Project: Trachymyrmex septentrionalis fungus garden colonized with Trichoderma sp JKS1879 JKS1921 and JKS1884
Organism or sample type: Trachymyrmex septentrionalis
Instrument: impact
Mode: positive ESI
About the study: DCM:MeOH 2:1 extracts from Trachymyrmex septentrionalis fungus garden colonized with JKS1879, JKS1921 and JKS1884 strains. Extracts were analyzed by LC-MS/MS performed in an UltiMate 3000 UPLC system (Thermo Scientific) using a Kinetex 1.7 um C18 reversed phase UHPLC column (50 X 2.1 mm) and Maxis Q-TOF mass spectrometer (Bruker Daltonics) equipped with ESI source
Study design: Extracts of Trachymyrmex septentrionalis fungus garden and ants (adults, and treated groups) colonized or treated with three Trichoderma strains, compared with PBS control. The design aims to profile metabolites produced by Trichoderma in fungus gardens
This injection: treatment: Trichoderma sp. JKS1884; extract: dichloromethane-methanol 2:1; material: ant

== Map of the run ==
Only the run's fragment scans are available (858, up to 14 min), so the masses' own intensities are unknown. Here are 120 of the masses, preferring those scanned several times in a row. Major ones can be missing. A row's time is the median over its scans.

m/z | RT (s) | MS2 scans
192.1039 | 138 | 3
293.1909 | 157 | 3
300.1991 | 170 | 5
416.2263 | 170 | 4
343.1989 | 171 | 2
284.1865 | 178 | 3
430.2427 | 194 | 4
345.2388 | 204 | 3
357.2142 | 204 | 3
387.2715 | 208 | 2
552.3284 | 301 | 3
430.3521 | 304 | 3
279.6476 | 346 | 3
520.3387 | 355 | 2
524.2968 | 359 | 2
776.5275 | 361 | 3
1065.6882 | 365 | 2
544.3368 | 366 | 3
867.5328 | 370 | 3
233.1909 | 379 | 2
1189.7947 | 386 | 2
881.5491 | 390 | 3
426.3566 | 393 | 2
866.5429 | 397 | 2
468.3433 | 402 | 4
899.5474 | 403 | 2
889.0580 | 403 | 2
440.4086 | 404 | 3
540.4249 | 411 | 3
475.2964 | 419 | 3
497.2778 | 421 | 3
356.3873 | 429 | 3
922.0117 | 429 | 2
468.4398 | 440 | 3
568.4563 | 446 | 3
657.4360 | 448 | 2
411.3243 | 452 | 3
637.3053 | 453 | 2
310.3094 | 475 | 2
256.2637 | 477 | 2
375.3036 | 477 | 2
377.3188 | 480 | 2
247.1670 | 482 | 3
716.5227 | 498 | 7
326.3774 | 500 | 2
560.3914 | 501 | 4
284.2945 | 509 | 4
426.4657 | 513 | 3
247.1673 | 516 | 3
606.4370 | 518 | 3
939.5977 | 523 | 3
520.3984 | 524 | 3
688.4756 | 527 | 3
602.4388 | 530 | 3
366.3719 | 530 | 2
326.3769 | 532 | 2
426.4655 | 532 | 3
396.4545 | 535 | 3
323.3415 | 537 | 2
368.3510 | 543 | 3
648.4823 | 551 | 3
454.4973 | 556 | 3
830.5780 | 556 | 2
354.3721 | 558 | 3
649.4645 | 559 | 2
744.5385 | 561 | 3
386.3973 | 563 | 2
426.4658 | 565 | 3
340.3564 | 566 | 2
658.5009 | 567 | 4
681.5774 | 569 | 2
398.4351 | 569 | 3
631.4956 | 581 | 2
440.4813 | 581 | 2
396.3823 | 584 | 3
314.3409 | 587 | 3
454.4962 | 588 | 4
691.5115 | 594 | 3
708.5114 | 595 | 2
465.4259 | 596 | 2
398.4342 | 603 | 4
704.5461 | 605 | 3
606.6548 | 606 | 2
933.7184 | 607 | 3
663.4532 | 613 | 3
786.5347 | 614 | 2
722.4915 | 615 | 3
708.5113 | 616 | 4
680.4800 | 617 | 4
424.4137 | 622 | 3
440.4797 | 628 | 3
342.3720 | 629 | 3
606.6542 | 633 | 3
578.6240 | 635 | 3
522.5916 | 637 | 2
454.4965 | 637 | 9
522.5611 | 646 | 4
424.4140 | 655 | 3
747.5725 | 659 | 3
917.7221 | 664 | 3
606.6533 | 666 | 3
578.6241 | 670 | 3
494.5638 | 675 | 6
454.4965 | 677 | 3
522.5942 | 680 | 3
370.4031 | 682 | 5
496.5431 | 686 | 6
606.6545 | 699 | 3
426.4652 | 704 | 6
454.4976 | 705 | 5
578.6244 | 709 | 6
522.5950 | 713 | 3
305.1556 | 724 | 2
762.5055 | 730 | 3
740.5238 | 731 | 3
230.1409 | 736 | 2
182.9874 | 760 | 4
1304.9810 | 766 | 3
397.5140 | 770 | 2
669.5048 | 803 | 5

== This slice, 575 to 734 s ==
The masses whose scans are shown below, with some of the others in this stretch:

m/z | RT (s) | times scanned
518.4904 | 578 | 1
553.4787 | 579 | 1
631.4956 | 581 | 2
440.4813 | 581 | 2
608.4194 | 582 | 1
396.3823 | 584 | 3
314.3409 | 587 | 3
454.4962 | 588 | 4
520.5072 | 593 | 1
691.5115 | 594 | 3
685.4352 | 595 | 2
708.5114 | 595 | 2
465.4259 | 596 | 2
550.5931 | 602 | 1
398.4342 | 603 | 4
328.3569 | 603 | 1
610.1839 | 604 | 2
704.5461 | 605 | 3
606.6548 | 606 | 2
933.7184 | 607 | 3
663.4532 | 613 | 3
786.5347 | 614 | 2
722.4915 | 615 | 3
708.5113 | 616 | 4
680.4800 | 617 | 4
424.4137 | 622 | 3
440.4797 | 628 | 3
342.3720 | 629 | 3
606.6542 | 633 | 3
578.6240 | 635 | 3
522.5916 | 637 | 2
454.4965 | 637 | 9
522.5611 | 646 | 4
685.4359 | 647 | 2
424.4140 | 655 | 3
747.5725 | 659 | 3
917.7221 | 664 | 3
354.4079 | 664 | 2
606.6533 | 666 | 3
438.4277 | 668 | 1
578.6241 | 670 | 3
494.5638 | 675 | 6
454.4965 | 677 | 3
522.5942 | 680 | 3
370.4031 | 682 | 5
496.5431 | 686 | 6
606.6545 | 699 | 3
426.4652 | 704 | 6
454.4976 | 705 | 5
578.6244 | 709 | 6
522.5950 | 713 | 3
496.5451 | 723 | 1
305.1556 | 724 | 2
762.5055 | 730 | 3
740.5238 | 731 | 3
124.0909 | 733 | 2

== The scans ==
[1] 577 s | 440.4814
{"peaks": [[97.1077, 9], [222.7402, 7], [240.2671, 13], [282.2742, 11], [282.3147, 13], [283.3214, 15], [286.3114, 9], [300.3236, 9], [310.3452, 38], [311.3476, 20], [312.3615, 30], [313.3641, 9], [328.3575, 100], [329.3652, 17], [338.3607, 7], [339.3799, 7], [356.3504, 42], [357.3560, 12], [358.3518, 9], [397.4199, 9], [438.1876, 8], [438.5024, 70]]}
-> Best ion formula, uncertain: C29H62NO+.

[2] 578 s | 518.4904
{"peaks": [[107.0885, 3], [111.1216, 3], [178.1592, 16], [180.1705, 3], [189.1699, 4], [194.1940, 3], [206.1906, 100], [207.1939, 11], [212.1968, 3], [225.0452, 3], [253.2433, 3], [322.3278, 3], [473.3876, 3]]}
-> Likely formula C34H65NO3 ([M+H-H2O]+, ion C34H64NO2+). Likely class: Fatty Acyls.
Annotated peaks: 206.1906: C14H24N+; 178.1592: C12H20N+

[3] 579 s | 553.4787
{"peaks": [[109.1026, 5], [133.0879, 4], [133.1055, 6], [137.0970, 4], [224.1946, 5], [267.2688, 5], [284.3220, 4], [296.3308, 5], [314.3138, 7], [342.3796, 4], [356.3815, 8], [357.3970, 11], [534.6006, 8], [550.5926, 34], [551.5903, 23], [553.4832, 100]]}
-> Best ion formula, uncertain: C32H66NaO5+. This ion alone may not settle the call.

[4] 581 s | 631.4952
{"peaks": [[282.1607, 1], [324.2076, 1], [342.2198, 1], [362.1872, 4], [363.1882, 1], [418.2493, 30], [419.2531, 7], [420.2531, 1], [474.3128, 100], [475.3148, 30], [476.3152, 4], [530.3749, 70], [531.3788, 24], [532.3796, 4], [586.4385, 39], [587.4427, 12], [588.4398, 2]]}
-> Best ion formula, uncertain: C37H68NaO6+. A better scan would help confirm this. Some main peaks are unassigned, so the spectrum may be mixed.

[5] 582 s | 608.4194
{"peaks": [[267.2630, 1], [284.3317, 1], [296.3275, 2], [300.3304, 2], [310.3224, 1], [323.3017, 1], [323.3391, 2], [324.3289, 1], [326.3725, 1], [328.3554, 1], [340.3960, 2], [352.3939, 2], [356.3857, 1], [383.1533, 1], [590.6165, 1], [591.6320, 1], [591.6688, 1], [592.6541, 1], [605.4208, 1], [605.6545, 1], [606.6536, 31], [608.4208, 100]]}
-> Best ion formula, uncertain: C36H60NNaO3P+. This ion alone may not settle the call.

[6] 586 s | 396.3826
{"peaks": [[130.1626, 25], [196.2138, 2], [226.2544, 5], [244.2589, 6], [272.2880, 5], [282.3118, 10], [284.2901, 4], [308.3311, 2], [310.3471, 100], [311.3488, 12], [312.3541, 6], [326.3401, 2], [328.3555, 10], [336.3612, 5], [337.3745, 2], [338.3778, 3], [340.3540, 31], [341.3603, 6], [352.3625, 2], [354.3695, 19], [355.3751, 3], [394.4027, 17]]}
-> The ion is C25H50NO2+. A better scan would help confirm this.

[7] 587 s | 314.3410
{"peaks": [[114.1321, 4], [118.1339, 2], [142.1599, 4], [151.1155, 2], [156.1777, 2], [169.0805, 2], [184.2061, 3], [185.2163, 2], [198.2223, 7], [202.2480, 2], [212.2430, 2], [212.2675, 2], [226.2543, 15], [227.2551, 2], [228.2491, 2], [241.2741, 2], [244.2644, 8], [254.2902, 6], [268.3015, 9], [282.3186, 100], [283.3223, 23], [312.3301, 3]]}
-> Likely formula C20H43NO ([M+H]+, ion C20H44NO+).
Annotated peaks: 282.3186: C19H40N+ (CH4O lost); 268.3015: C18H38N+ (C2H6O lost); 244.2644: C15H34NO+ (C5H10 lost); 226.2543: C15H32N+ (C5H12O lost); 198.2223: C13H28N+ (C7H16O lost); 142.1599: C9H20N+ (C11H24O lost)

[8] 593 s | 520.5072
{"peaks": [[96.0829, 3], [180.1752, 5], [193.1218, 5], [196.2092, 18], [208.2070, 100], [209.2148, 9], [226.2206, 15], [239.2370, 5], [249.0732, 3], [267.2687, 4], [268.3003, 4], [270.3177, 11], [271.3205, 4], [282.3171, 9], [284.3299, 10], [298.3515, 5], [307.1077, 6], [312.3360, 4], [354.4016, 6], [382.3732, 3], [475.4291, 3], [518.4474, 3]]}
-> Best ion formula, uncertain: C34H66NO2+. Likely class: Sphingolipids.
Annotated peaks: 282.3171: C19H40N+; 270.3177: C18H40N+; 268.3003: C18H38N+; 239.2370: C16H31O+; 208.2070: C14H26N+; 180.1752: C12H22N+

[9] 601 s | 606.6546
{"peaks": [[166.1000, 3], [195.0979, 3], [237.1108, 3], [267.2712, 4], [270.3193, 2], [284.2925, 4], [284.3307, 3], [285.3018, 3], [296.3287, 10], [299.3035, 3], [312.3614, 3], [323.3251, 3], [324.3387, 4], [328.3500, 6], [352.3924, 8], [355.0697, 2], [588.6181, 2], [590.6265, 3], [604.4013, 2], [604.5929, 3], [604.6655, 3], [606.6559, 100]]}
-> Likely siloxane background ion. A better scan would help confirm this.

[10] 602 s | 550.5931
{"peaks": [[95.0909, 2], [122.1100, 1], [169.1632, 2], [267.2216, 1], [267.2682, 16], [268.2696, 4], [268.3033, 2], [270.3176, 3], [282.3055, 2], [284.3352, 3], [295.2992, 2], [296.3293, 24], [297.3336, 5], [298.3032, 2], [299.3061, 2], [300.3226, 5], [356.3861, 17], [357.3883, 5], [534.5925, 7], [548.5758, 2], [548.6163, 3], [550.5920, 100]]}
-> Best ion formula, uncertain: C37H76NO+. A better scan would help confirm this.

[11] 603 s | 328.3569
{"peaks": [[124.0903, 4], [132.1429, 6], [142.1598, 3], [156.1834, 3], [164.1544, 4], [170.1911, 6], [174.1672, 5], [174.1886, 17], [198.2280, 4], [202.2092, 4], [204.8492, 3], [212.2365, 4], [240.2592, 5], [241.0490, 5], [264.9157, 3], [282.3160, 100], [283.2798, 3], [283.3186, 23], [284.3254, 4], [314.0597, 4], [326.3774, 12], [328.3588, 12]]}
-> Best ion formula, uncertain: C21H46NO+. This spectrum alone may not be enough to confirm it.
Annotated peaks: 328.3588: C21H46NO+ precursor; 282.3160: C19H40N+ (C2H6O lost); 170.1911: C11H24N+ (C10H22O lost)

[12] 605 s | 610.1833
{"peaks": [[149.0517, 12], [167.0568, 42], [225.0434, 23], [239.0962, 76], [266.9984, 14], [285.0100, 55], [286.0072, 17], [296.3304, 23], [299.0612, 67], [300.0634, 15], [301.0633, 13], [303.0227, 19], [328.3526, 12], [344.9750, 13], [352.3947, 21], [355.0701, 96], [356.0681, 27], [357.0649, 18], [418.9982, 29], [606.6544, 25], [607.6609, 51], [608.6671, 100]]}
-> Likely siloxane background ion. A better scan would help confirm this.

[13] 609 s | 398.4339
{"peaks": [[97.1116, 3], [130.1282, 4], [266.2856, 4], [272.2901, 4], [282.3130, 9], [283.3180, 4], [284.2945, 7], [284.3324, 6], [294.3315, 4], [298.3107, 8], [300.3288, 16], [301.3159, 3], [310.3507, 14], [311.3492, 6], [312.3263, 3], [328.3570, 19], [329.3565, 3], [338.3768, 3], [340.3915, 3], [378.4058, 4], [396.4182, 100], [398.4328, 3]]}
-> Best ion formula, uncertain: C26H56NO+.

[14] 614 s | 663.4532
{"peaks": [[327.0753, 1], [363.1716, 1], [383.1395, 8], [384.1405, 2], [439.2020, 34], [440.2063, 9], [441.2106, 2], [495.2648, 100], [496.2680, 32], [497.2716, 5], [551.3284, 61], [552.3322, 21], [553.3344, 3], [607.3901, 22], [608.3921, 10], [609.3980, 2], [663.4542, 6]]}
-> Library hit: Tris(2,4-di-tert-butylphenyl)phosphate; C42H63O4P; [M+H]+; c1cc(OP(=O)(Oc2ccc(C(C)(C)C)cc2C(C)(C)C)Oc2ccc(C(C)(C)C)cc2C(C)(C)C)c(C(C)(C)C)cc1C(C)(C)C.
Annotated peaks: 663.4542: C42H64O4P+ precursor; 607.3901: C38H56O4P+ (C4H8 lost); 551.3284: C34H48O4P+ (C8H16 lost); 495.2648: C30H40O4P+ (C12H24 lost)

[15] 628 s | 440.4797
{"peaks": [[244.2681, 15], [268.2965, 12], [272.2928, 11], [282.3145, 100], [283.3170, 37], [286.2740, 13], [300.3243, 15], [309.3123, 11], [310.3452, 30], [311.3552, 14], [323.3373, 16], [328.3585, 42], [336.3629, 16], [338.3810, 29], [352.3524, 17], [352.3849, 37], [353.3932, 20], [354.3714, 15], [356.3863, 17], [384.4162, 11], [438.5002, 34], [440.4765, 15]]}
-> The ion is C29H62NO+. A better scan would help confirm this.

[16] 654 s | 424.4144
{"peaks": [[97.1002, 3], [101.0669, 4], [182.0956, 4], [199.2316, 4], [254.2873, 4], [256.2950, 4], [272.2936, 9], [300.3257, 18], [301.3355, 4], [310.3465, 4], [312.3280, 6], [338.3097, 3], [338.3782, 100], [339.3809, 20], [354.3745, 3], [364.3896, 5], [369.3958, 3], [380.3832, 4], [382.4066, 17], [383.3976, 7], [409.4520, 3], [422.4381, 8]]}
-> The ion is C27H54NO2+.
Annotated peaks: 382.4066: C25H52NO+ (C2H2O lost); 338.3782: C23H48N+ (C4H6O2 lost); 312.3280: C20H42NO+ (C7H12O lost); 310.3465: C21H44N+ (C6H10O2 lost); 300.3257: C19H42NO+ (C8H12O lost); 254.2873: C17H36N+ (C10H18O2 lost)

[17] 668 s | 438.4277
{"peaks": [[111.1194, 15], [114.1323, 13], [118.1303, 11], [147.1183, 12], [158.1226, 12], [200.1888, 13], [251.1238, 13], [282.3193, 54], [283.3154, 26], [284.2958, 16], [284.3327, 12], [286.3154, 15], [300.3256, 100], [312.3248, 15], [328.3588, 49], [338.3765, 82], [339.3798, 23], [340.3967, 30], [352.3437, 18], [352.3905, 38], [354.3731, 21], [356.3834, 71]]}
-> Small ions: 147.1183 C11H15+.

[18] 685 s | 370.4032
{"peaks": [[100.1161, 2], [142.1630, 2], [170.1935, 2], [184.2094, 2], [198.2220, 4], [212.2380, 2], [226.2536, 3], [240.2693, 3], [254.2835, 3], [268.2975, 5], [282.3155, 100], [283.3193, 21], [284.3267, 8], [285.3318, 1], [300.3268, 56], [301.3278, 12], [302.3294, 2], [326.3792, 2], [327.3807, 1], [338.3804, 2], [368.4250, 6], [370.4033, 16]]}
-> The ion is C24H52NO+. Likely class: Organonitrogen compounds.
Annotated peaks: 370.4033: C24H52NO+ precursor; 300.3268: C19H42NO+ (C5H10 lost); 282.3155: C19H40N+ (C5H12O lost)

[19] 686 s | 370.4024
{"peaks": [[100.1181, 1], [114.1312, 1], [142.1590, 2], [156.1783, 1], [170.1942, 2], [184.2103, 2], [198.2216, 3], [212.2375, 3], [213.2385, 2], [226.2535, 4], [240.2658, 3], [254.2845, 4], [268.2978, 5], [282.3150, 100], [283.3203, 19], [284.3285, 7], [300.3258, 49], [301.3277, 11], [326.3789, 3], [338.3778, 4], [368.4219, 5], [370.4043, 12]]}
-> The ion is C24H52NO+.
Annotated peaks: 370.4043: C24H52NO+ precursor; 338.3778: C23H48N+ (CH4O lost); 300.3258: C19H42NO+ (C5H10 lost); 282.3150: C19H40N+ (C5H12O lost); 226.2535: C15H32N+ (C9H20O lost)

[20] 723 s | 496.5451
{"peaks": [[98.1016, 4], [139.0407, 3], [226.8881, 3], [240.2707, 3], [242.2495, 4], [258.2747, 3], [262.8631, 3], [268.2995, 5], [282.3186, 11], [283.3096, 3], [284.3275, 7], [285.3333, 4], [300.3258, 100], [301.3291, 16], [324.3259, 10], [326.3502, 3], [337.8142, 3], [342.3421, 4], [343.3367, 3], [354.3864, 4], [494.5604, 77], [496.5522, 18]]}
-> The ion is C33H70NO+.
Annotated peaks: 496.5522: C33H70NO+ precursor; 300.3258: C19H42NO+ (C14H28 lost); 282.3186: C19H40N+; 268.2995: C18H38N+; 242.2495: C15H32NO+

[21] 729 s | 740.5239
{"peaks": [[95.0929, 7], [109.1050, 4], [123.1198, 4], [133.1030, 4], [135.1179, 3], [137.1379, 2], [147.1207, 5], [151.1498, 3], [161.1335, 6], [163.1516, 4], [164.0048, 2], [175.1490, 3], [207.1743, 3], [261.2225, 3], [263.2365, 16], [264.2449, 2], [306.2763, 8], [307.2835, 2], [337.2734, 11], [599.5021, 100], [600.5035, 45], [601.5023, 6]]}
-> PE 36:4, C41H74NO8P, [M+H]+; phosphatidylethanolamine by its class-specific fragments.
Annotated peaks: 337.2734: C21H37O3+; 263.2365: C18H31O+; 161.1335: C12H17+

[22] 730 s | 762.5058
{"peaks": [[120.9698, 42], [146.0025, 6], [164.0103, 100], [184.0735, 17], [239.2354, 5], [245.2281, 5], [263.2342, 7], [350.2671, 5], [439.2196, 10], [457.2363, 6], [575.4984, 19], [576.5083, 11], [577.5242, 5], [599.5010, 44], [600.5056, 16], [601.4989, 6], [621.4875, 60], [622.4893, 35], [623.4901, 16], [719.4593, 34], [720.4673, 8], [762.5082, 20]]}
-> Elutes with scan 21, and together they fit one molecule, C41H74NO8P, as [M+H]+ there and [M+Na]+ here. That would make the ion C41H74NNaO8P+.
Annotated peaks: 762.5082: C41H74NNaO8P+ precursor; 719.4593: C38H67NNaO8P+•; 622.4893: C40H64NO4+; 621.4875: C39H66NaO4+ (C2H8NO4P lost); 350.2671: C19H37NNaO3+; 263.2342: C16H32NaO+; 245.2281: C18H29+; 120.9698: C2H2O4P+

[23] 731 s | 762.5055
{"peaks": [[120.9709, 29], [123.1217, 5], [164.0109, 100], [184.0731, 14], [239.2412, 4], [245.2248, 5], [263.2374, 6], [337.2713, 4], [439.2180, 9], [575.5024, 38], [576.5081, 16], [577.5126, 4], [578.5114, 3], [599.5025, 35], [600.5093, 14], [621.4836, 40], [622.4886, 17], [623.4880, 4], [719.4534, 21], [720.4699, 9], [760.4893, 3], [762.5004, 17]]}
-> Appears at about the same time as scan 21, and the two masses fit one molecule, C41H74NO8P, as [M+H]+ there and [M+Na]+ here. The ion is then C41H74NNaO8P+.
Annotated peaks: 762.5004: C41H74NNaO8P+ precursor; 719.4534: C38H67NNaO8P+•; 337.2713: C19H38NaO3+

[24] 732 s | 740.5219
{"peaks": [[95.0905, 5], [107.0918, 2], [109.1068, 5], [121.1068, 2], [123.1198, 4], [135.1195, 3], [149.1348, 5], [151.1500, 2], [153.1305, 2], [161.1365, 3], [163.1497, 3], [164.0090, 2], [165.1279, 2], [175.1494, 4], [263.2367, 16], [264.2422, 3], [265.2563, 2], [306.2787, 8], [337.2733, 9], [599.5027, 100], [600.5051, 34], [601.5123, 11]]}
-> PE 36:4, C41H74NO8P, [M+H]+; phosphatidylethanolamine by its class-specific fragments.
Annotated peaks: 599.5027: C39H67O4+ (C2H8NO4P lost); 337.2733: C21H37O3+; 306.2787: C20H36NO+; 263.2367: C18H31O+; 175.1494: C13H19+

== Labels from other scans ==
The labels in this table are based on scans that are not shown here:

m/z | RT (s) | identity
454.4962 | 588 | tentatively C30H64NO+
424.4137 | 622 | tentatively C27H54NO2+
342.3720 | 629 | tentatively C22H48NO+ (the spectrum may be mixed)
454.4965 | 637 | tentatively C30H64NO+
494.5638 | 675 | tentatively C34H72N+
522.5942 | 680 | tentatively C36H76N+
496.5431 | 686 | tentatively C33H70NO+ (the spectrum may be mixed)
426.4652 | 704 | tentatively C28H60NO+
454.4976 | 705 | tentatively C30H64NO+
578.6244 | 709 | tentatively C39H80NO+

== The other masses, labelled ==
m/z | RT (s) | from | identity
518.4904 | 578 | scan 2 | probably C34H65NO3 [M+H-H2O]+
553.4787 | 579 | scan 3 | tentatively C32H66NaO5+
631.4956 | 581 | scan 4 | tentatively C37H68NaO6+ (the spectrum may be mixed)
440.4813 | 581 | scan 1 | tentatively C29H62NO+
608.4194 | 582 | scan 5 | tentatively C36H60NNaO3P+
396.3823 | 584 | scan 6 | probably C25H50NO2+
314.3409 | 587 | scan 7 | probably C20H43NO [M+H]+
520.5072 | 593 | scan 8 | tentatively C34H66NO2+
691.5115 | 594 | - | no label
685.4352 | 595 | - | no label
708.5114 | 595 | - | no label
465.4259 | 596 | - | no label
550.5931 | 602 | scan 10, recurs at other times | tentatively C37H76NO+ (perhaps background, or a peak's tail)
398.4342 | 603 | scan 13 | tentatively C26H56NO+
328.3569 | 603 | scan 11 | tentatively C21H46NO+
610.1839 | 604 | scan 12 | probably a siloxane background ion
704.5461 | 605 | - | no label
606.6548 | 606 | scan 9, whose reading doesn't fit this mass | no label
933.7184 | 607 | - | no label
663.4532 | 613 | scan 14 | putatively Tris(2,4-di-tert-butylphenyl)phosphate, C42H63O4P [M+H]+, usually a lab contaminant
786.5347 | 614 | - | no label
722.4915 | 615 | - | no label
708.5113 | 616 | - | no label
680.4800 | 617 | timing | probably [M+NH4]+ of the molecule that gives 663.4532 (putatively Tris(2,4-di-tert-butylphenyl)phosphate), usually a lab contaminant
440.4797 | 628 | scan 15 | probably C29H62NO+
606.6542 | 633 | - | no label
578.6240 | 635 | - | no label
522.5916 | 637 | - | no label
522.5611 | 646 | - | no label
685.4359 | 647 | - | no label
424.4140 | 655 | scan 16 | C27H54NO2+
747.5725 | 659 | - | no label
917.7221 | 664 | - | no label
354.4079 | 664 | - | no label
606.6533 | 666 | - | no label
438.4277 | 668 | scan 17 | no label
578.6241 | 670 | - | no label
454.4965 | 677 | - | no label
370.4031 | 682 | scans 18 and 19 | C24H52NO+
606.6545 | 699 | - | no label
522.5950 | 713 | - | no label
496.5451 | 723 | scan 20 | C33H70NO+
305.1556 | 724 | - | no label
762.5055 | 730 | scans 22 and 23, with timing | probably [M+Na]+ of the molecule that gives 740.5238 (PE 36:4)
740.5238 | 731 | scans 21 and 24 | PE 36:4, C41H74NO8P [M+H]+
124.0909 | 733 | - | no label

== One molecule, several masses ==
- At 613 s, 2 masses probably come from one molecule, putatively Tris(2,4-di-tert-butylphenyl)phosphate (C42H63O4P), usually a lab contaminant: 663.4532 [M+H]+ and 680.4800 [M+NH4]+.
- At 731 s, 2 masses probably come from one molecule, PE 36:4 (C41H74NO8P): 740.5238 [M+H]+ and 762.5055 [M+Na]+.